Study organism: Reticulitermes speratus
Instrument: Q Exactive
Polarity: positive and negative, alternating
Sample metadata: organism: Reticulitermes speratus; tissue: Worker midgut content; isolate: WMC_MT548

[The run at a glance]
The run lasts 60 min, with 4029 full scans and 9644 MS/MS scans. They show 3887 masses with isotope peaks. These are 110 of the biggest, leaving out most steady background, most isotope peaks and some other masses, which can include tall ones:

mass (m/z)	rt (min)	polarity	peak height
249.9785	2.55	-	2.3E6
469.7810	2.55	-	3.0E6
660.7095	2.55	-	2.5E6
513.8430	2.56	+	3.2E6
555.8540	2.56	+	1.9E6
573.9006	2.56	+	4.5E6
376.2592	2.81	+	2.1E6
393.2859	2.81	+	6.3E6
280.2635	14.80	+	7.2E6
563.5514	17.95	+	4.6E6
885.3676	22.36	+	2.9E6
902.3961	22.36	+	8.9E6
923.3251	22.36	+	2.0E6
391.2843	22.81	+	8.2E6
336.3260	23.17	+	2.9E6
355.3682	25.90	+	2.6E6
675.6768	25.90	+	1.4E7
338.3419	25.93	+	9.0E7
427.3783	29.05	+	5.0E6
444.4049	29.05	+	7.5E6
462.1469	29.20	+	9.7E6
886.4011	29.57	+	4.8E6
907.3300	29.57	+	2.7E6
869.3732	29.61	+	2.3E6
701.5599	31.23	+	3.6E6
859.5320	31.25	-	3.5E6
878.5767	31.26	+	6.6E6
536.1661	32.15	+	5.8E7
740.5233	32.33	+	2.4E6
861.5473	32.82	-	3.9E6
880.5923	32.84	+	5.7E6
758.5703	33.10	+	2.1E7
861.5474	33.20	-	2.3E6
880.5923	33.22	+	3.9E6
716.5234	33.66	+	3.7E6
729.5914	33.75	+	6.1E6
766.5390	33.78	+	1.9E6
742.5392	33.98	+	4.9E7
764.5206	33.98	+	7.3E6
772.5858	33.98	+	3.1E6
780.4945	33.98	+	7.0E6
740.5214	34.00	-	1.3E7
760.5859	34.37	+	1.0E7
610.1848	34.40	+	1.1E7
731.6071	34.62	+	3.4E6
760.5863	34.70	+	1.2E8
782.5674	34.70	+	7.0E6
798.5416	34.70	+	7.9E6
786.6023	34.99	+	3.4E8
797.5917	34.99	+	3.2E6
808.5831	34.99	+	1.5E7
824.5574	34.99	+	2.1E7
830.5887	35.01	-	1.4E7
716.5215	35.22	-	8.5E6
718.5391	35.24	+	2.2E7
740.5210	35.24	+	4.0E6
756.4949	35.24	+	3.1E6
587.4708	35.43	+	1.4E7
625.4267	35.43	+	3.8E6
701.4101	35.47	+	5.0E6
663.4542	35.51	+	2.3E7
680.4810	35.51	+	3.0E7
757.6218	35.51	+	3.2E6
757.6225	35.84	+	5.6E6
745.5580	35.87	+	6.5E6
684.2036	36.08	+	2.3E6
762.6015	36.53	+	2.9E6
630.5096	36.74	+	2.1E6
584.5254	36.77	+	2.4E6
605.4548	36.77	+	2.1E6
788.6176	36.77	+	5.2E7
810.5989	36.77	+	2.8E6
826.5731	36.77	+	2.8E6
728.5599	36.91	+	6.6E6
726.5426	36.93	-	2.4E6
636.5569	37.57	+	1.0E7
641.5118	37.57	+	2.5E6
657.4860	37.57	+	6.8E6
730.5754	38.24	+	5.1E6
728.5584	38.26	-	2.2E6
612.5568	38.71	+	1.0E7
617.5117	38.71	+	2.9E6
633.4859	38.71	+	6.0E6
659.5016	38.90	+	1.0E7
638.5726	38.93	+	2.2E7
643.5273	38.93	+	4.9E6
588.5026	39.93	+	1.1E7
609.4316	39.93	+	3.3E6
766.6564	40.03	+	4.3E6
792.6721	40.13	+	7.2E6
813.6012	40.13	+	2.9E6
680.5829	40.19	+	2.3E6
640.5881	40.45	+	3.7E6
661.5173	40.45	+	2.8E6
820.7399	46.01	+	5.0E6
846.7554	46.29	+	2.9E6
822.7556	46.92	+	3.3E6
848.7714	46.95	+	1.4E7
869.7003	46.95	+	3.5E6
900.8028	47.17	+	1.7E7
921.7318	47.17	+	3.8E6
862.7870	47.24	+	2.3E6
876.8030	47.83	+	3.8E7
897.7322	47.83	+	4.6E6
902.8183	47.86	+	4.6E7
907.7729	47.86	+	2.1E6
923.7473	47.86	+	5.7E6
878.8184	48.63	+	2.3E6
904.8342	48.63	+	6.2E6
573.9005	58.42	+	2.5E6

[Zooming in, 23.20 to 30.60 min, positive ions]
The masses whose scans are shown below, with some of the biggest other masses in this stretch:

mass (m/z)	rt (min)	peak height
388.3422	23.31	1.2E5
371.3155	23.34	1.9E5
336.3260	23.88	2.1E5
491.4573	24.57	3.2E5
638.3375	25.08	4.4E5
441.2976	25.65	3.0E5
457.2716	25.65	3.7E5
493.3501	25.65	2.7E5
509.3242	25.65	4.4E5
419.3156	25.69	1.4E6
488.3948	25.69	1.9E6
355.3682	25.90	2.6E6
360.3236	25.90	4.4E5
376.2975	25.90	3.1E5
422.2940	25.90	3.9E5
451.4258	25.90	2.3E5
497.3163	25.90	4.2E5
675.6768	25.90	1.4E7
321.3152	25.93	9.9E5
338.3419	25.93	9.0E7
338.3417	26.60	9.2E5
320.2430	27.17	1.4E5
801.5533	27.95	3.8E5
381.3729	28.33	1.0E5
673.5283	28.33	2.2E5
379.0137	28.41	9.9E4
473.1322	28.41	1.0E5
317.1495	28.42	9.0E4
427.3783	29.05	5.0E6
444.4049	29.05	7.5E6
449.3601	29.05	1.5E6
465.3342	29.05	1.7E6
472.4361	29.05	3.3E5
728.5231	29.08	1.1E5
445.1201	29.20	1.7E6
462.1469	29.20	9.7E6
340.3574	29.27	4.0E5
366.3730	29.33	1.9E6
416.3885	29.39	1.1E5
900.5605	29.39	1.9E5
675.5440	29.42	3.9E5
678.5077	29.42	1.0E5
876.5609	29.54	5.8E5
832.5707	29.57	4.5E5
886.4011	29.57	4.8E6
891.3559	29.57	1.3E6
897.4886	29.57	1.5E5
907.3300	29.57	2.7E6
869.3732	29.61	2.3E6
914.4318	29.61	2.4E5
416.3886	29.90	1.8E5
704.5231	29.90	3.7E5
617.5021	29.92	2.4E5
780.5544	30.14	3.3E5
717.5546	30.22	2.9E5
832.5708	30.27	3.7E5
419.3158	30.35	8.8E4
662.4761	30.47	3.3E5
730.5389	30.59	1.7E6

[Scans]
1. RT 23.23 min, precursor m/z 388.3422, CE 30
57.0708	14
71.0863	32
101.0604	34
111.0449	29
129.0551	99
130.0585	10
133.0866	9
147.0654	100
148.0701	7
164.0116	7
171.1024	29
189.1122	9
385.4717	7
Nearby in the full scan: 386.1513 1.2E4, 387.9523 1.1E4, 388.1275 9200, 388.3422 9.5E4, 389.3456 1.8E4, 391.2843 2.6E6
Di(2-ethylhexyl) adipate, CCCCC(CC)COC(=O)CCCCC(=O)OCC(CC)CCCC; C22H42O4, [M+NH4]+. No standard was run. Class: Fatty Acyls.
Ranked candidates for C22H42O4 [M+NH4]+: Di(2-ethylhexyl) adipate, CCCCC(CC)COC(=O)CCCCC(=O)OCC(CC)CCCC, p=0.92; none of these, p=0.08
Fragment ions: 189.1122 = C9H17O4+ loss of C13H29N; 171.1024 = C9H15O3+; 147.0654 = C6H11O4+; 129.0551 = C6H9O3+; 111.0449 = C6H7O2+; 101.0604 = C5H9O2+; 71.0863 = C5H11+; 57.0708 = C4H9+ (piece *CCCC)

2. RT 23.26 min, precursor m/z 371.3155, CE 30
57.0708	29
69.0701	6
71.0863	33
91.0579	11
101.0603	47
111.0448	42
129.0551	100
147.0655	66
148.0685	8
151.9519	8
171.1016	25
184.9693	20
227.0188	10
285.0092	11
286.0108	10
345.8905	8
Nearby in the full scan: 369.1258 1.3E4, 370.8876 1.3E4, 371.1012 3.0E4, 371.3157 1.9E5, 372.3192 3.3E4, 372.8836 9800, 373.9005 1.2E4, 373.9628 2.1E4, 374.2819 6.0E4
Elutes with scan 1, and the two masses fit one molecule, C22H42O4, as [M+NH4]+ there and [M+H]+ here. [M+H]+ of C22H42O4, probably Di(2-ethylhexyl) adipate, CCCCC(CC)COC(=O)CCCCC(=O)OCC(CC)CCCC. Class: Fatty Acyls.
Ranked candidates for C22H42O4 [M+H]+: Di(2-ethylhexyl) adipate, CCCCC(CC)COC(=O)CCCCC(=O)OCC(CC)CCCC, p=0.86; none of these, p=0.14
Fragment ions: 171.1016 = C9H15O3+; 147.0655 = C6H11O4+; 129.0551 = C6H9O3+; 111.0448 = C6H7O2+; 101.0603 = C5H9O2+; 71.0863 = C5H11+; 69.0701 = C5H9+; 57.0708 = C4H9+ (piece *CCCC)

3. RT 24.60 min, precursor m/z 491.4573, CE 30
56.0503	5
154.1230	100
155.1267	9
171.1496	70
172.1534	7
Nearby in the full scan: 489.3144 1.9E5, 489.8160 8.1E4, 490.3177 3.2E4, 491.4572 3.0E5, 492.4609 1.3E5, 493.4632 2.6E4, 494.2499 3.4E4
The ion is C31H59N2O2+.
Fragment ions: 171.1496 = C9H19N2O+; 154.1230 = C9H16NO+; 56.0503 = C3H6N+

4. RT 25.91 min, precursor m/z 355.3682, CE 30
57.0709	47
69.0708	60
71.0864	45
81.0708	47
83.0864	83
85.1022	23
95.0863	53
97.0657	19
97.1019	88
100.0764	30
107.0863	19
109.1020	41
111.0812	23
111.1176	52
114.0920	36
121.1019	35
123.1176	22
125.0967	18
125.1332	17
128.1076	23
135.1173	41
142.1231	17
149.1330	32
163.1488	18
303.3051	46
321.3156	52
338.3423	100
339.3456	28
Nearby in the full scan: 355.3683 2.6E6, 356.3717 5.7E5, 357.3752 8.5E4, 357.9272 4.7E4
A weak lead: FA 22:1 amide, C22H43NO, [M+NH4]+.
Fragment ions: 338.3423 = C22H44NO+ loss of NH3; 163.1488 = C12H19+; 149.1330 = C11H17+; 142.1231 = C8H16NO+; 135.1173 = C10H15+; 128.1076 = C7H14NO+; 125.1332 = C9H17+; 125.0967 = C8H13O+; 123.1176 = C9H15+; 121.1019 = C9H13+; 114.0920 = C6H12NO+; 111.1176 = C8H15+; 111.0812 = C7H11O+; 109.1020 = C8H13+; 107.0863 = C8H11+; 100.0764 = C5H10NO+; 97.1019 = C7H13+; 97.0657 = C6H9O+; 95.0863 = C7H11+; 85.1022 = C6H13+; 83.0864 = C6H11+; 81.0708 = C6H9+; 71.0864 = C5H11+; 69.0708 = C5H9+; 57.0709 = C4H9+

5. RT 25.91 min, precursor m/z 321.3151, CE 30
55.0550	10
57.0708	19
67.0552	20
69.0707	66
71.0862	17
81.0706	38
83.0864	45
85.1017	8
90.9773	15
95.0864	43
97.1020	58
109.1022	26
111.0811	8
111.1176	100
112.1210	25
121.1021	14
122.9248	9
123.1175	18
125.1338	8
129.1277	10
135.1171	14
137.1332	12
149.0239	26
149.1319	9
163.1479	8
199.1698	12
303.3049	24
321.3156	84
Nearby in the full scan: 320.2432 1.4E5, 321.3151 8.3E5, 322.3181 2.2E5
Appears at about the same time as scan 4, and the two masses fit one molecule, C22H43NO, as [M+NH4]+ there and [M+H-NH3]+ here. The ion is then C22H41O+.
Fragment ions: 321.3156 = precursor; 303.3049 = C22H39+ loss of H2O; 163.1479 = C12H19+ loss of C10H22O; 149.1319 = C11H17+ loss of C11H24O; 137.1332 = C10H17+ loss of C12H24O; 135.1171 = C10H15+ loss of C12H26O; 129.1277 = C8H17O+ loss of C14H24; 125.1338 = C9H17+ loss of C13H24O; 123.1175 = C9H15+ loss of C13H26O; 121.1021 = C9H13+; 111.1176 = C8H15+; 111.0811 = C7H11O+; 109.1022 = C8H13+; 97.1020 = C7H13+; 95.0864 = C7H11+; 85.1017 = C6H13+; 83.0864 = C6H11+; 81.0706 = C6H9+; 71.0862 = C5H11+; 69.0707 = C5H9+; 67.0552 = C5H7+; 57.0708 = C4H9+; 55.0550 = C4H7+

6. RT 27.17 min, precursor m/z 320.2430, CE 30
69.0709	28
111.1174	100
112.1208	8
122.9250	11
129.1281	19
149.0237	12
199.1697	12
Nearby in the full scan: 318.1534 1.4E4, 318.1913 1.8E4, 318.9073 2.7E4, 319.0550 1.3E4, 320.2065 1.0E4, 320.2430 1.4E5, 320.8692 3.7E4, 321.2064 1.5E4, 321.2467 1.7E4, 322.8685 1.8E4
Tentative formulas, best first: C16H34NO5+ 0.87. Under C16H34NO5+: assigned product ions: 199.1697 C12H23O2+, 129.1281 C8H17O+, 111.1174 C8H15+, 69.0709 C5H9+.

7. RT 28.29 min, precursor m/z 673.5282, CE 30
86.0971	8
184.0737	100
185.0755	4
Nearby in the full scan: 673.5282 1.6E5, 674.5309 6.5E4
Lipid: SM 32:2;O2 (C37H73N2O6P, [M+H]+).
Fragment ions: 184.0737 = C5H15NO4P+; 86.0971 = C5H12N+

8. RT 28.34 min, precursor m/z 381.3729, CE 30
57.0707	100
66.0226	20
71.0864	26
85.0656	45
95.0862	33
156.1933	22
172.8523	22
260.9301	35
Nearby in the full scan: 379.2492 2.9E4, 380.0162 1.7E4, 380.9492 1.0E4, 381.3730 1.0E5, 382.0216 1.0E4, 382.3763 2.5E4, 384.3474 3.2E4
Tentative composition C25H49O2+.
Fragment ions: 95.0862 = C7H11+; 85.0656 = C5H9O+; 71.0864 = C5H11+; 57.0707 = C4H9+

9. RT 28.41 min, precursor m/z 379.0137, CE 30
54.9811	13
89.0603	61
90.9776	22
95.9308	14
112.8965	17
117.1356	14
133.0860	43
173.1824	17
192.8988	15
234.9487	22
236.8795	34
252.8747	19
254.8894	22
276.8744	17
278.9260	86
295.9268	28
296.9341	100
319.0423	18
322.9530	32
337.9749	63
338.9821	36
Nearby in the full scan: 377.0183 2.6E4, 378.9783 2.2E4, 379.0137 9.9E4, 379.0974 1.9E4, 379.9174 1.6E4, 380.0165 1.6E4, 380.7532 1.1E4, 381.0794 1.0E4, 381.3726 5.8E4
Reads as inorganic or metal-containing ion.

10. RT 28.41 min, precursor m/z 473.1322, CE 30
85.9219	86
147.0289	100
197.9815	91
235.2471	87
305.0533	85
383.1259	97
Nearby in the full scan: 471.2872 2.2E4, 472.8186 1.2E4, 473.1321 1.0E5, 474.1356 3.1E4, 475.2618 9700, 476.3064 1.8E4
Ion C21H26KN2O8+, likely [M+K]+ of C21H26N2O8; structure open. This ion alone may not settle the call.
Fragment ions: 305.0533 = C12H14KN2O5+ loss of C9H12O3; 147.0289 = C5H7O5+

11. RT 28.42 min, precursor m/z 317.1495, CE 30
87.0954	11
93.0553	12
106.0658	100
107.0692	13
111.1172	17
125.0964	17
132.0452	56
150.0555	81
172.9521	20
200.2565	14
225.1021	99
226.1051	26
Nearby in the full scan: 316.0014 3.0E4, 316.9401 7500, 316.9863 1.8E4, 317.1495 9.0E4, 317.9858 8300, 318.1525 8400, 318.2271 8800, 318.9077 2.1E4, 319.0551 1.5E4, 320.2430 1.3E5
Tentative composition C17H21N2O4+. This scan alone may not settle the call.
Ranked candidates for C17H20N2O4 [M+H]+: Nc1ccc(Cc2ccc(NC(=O)OCC(O)CO)cc2)cc1 (in silico), p=0.13; none of these, p=0.87
Fragment ions: 225.1021 = C14H13N2O+ loss of C3H8O3; 150.0555 = C8H8NO2+ loss of C9H13NO2; 132.0452 = C8H6NO+ loss of C9H15NO3; 125.0964 = C8H13O+ loss of C9H8N2O3; 111.1172 = C8H15+; 106.0658 = C7H8N+; 93.0553 = C3H9O3+

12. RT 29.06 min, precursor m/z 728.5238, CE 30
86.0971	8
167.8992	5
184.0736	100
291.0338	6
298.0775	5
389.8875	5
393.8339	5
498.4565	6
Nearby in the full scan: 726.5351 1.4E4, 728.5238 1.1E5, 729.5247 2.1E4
Level 3: PC 32:3 | C40H74NO8P | [M+H]+.
Fragment ions: 184.0736 = C5H15NO4P+; 86.0971 = C5H12N+

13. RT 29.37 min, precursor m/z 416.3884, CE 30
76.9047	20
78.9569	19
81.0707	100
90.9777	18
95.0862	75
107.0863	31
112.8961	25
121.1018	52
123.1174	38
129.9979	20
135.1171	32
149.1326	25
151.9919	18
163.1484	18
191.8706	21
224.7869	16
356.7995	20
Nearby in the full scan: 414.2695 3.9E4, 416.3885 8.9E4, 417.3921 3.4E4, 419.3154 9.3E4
The ion is C28H50NO+.
Fragment ions: 163.1484 = C12H19+; 149.1326 = C11H17+; 135.1171 = C10H15+; 123.1174 = C9H15+; 121.1018 = C9H13+; 107.0863 = C8H11+; 95.0862 = C7H11+; 81.0707 = C6H9+

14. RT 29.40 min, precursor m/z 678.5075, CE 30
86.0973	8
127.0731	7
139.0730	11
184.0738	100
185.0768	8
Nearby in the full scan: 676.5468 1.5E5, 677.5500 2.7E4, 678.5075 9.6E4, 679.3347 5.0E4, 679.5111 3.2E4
Lipid: PC 28:0 (C36H72NO8P, [M+H]+). Sum composition; the individual chains are not resolved.
Fragment ions: 184.0738 = C5H15NO4P+; 86.0973 = C5H12N+

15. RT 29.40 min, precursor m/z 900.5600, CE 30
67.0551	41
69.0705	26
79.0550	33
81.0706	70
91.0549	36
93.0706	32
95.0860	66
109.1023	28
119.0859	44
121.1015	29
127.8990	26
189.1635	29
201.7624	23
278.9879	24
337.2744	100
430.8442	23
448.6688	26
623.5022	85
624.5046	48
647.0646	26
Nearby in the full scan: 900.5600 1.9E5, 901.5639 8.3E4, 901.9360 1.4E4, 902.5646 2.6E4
The ion is C47H83NO13P+. Class: Glycerophospholipids.
Fragment ions: 623.5022 = C34H72O7P+; 337.2744 = C21H37O3+; 189.1635 = C14H21+; 121.1015 = C9H13+; 119.0859 = C9H11+; 109.1023 = C8H13+; 95.0860 = C7H11+; 93.0706 = C7H9+; 91.0549 = C7H7+; 81.0706 = C6H9+; 79.0550 = C6H7+; 69.0705 = C5H9+; 67.0551 = C5H7+

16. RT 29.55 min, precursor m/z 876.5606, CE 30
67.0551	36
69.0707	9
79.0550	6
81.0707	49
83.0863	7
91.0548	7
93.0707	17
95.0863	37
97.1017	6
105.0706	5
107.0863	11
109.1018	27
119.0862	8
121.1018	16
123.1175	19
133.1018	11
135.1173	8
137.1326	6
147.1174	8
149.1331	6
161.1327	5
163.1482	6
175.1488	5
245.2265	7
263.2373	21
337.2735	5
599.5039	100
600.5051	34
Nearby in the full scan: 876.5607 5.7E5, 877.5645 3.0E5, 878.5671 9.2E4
phosphatidylinositol; PI 36:4; C45H79O13P; [M+NH4]+.
Fragment ions: 599.5039 = C39H67O4+; 263.2373 = C18H31O+; 245.2265 = C18H29+; 175.1488 = C13H19+; 163.1482 = C12H19+; 161.1327 = C12H17+; 149.1331 = C11H17+; 147.1174 = C11H15+; 137.1326 = C10H17+; 135.1173 = C10H15+; 133.1018 = C10H13+; 123.1175 = C9H15+; 121.1018 = C9H13+; 119.0862 = C9H11+; 109.1018 = C8H13+; 107.0863 = C8H11+; 105.0706 = C8H9+; 97.1017 = C7H13+; 95.0863 = C7H11+; 93.0707 = C7H9+; 91.0548 = C7H7+; 83.0863 = C6H11+; 81.0707 = C6H9+; 79.0550 = C6H7+; 69.0707 = C5H9+; 67.0551 = C5H7+

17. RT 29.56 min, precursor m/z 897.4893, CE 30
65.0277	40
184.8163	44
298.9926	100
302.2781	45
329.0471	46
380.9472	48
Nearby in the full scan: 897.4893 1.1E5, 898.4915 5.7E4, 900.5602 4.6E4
Elutes with scan 16, and the two masses fit one molecule, C45H79O13P, as [M+NH4]+ there and [M+K]+ here. That would make the ion C45H79KO13P+.

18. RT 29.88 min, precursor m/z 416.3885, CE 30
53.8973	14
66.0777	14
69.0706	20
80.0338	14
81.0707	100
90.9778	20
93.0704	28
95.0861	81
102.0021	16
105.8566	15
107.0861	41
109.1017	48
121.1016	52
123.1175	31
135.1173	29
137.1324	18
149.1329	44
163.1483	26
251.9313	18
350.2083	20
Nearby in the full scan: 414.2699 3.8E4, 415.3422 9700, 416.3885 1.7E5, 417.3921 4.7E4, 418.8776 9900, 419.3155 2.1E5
The ion is C28H50NO+.
Fragment ions: 163.1483 = C12H19+; 149.1329 = C11H17+; 137.1324 = C10H17+; 135.1173 = C10H15+; 123.1175 = C9H15+; 121.1016 = C9H13+; 109.1017 = C8H13+; 107.0861 = C8H11+; 95.0861 = C7H11+; 93.0704 = C7H9+; 81.0707 = C6H9+; 69.0706 = C5H9+

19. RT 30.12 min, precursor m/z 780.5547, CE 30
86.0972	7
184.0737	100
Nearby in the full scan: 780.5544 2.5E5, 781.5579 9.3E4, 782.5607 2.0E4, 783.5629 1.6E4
[M+H]+ of PC 36:5, C44H78NO8P (rule-based lipid annotation). Sum composition; the individual chains are not resolved.
Fragment ions: 184.0737 = C5H15NO4P+; 86.0972 = C5H12N+

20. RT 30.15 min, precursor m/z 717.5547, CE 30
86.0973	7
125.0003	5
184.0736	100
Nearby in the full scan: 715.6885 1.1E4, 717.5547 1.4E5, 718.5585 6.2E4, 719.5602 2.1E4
Tentative composition C39H78N2O7P+.
Fragment ions: 184.0736 = C5H15NO4P+; 125.0003 = C2H6O4P+; 86.0973 = C5H12N+

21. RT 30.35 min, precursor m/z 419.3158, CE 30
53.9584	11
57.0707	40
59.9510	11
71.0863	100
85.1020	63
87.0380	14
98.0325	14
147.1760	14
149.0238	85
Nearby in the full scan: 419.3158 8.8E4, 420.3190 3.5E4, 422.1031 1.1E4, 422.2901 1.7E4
Ion C26H43O4+, likely [M+H]+ of C26H42O4; structure open. Class: Benzene and substituted derivatives.
Fragment ions: 149.0238 = C8H5O3+; 85.1020 = C6H13+; 71.0863 = C5H11+; 57.0707 = C4H9+

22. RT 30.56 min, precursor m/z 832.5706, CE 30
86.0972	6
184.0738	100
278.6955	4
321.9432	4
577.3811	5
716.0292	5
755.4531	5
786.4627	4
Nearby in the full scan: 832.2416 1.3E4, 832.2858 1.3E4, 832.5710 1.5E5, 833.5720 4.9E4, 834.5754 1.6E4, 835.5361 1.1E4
Ion C44H83NO11P+, likely [M+H]+ of C44H82NO11P; structure open.
Ranked candidates for C44H82NO11P [M+H]+: p-isopgf2-pc, CCCCCCCCCCCCCCCC(=O)OCC(COP(=O)([O-])OCC[N+](C)(C)C)OC(=O)CCCC=CCC1C(O)CC(O)C1C=CC(O)CCCCC, p=0.38; none of these, p=0.62
Fragment ions: 184.0738 = C5H15NO4P+; 86.0972 = C5H12N+

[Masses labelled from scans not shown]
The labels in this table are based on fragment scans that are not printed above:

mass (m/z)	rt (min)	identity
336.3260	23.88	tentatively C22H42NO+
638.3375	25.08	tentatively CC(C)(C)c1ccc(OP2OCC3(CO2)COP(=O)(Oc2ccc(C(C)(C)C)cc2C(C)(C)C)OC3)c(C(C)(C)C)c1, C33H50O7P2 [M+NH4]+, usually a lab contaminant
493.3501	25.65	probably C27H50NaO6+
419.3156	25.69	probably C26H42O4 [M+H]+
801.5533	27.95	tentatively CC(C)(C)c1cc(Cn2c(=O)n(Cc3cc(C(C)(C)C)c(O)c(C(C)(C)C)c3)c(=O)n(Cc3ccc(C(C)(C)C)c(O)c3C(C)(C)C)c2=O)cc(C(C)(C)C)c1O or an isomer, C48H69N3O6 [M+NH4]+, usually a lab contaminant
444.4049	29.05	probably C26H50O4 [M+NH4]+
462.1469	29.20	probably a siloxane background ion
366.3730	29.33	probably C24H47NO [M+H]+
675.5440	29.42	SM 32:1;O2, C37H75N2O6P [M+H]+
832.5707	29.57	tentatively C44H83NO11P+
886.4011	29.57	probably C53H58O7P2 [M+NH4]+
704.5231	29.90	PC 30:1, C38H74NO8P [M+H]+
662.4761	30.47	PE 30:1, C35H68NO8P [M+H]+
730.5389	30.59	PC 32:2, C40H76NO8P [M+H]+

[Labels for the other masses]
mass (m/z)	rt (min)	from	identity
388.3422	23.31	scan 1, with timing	probably [M+NH4]+ of the molecule that gives 371.3155 (likely Di(2-ethylhexyl) adipate), usually a lab contaminant
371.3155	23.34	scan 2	likely Di(2-ethylhexyl) adipate, C22H42O4 [M+H]+, usually a lab contaminant
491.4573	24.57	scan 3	C31H59N2O2+
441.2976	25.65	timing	probably [M+Na]+ of the molecule that gives 419.3156 (C26H42O4)
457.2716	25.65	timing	probably [M+K]+ of the molecule that gives 419.3156 (C26H42O4)
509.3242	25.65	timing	probably [M+K]+ of the molecule that gives 493.3501 (C27H50O6)
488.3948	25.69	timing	probably [M+NH4]+ of the molecule that gives 493.3501 (C27H50O6)
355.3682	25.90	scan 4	tentatively FA 22:1 amide, C22H43NO [M+NH4]+, usually a lab contaminant
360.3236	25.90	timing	probably [M+Na]+ of the molecule that gives 355.3682 (tentatively FA 22:1 amide), usually a lab contaminant
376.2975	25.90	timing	probably [M+K]+ of the molecule that gives 355.3682 (tentatively FA 22:1 amide), usually a lab contaminant
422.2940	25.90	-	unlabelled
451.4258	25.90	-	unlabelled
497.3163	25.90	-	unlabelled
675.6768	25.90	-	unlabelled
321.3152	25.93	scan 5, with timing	probably [M+H-NH3]+ of the molecule that gives 355.3682 (tentatively FA 22:1 amide), usually a lab contaminant
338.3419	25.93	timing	probably [M+H]+ of the molecule that gives 355.3682 (tentatively FA 22:1 amide), usually a lab contaminant
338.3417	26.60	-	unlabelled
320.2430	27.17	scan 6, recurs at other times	unlabelled (perhaps background, or a peak's tail)
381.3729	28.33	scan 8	tentatively C25H49O2+
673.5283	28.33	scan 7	SM 32:2;O2, C37H73N2O6P [M+H]+
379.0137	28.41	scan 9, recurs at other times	probably an inorganic or metal-containing ion (perhaps background, or a peak's tail)
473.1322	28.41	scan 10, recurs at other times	probably C21H26N2O8 [M+K]+ (perhaps background, or a peak's tail)
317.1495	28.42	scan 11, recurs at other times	tentatively C17H21N2O4+ (perhaps background, or a peak's tail)
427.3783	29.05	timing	probably [M+H]+ of the molecule that gives 444.4049 (C26H50O4)
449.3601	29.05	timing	probably [M+Na]+ of the molecule that gives 444.4049 (C26H50O4)
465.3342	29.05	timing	probably [M+K]+ of the molecule that gives 444.4049 (C26H50O4)
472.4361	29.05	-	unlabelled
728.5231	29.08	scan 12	PC 32:3, C40H74NO8P [M+H]+
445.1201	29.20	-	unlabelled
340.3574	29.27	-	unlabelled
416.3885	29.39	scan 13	C28H50NO+
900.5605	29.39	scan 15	C47H83NO13P+
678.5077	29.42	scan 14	PC 28:0, C36H72NO8P [M+H]+
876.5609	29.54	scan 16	PI 36:4, C45H79O13P [M+NH4]+
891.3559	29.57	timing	probably [M+Na]+ of the molecule that gives 886.4011 (C53H58O7P2)
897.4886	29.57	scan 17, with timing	probably [M+K]+ of the molecule that gives 876.5609 (PI 36:4)
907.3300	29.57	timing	probably [M+K]+ of the molecule that gives 886.4011 (C53H58O7P2)
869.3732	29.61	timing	probably [M+H]+ of the molecule that gives 886.4011 (C53H58O7P2)
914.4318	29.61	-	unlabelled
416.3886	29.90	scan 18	C28H50NO+
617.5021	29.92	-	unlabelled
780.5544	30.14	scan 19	PC 36:5, C44H78NO8P [M+H]+
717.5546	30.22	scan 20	tentatively C39H78N2O7P+
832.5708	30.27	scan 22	probably C44H82NO11P [M+H]+
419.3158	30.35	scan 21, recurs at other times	probably C26H42O4 [M+H]+ (perhaps background, or a peak's tail)

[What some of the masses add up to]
- At 23.34 min, 2 masses probably come from one molecule, likely Di(2-ethylhexyl) adipate (C22H42O4), usually a lab contaminant: 371.3155 [M+H]+ and 388.3422 [M+NH4]+.
- At 25.65 min, 3 masses probably come from one molecule, C27H50O6: 493.3501 [M+Na]+, 488.3948 [M+NH4]+ and 509.3242 [M+K]+.
- At 25.69 min, 3 masses probably come from one molecule, C26H42O4: 419.3156 [M+H]+, 441.2976 [M+Na]+ and 457.2716 [M+K]+.
- At 25.90 min, 5 masses probably come from one molecule, tentatively FA 22:1 amide (C22H43NO), usually a lab contaminant: 355.3682 [M+NH4]+, 338.3419 [M+H]+, 360.3236 [M+Na]+, 376.2975 [M+K]+ and 321.3152 [M+H-NH3]+.
- At 29.05 min, 4 masses probably come from one molecule, C26H50O4: 444.4049 [M+NH4]+, 427.3783 [M+H]+, 449.3601 [M+Na]+ and 465.3342 [M+K]+.
- At 29.54 min, 2 masses probably come from one molecule, PI 36:4 (C45H79O13P): 876.5609 [M+NH4]+ and 897.4886 [M+K]+.
- At 29.57 min, 4 masses probably come from one molecule, C53H58O7P2: 886.4011 [M+NH4]+, 869.3732 [M+H]+, 891.3559 [M+Na]+ and 907.3300 [M+K]+.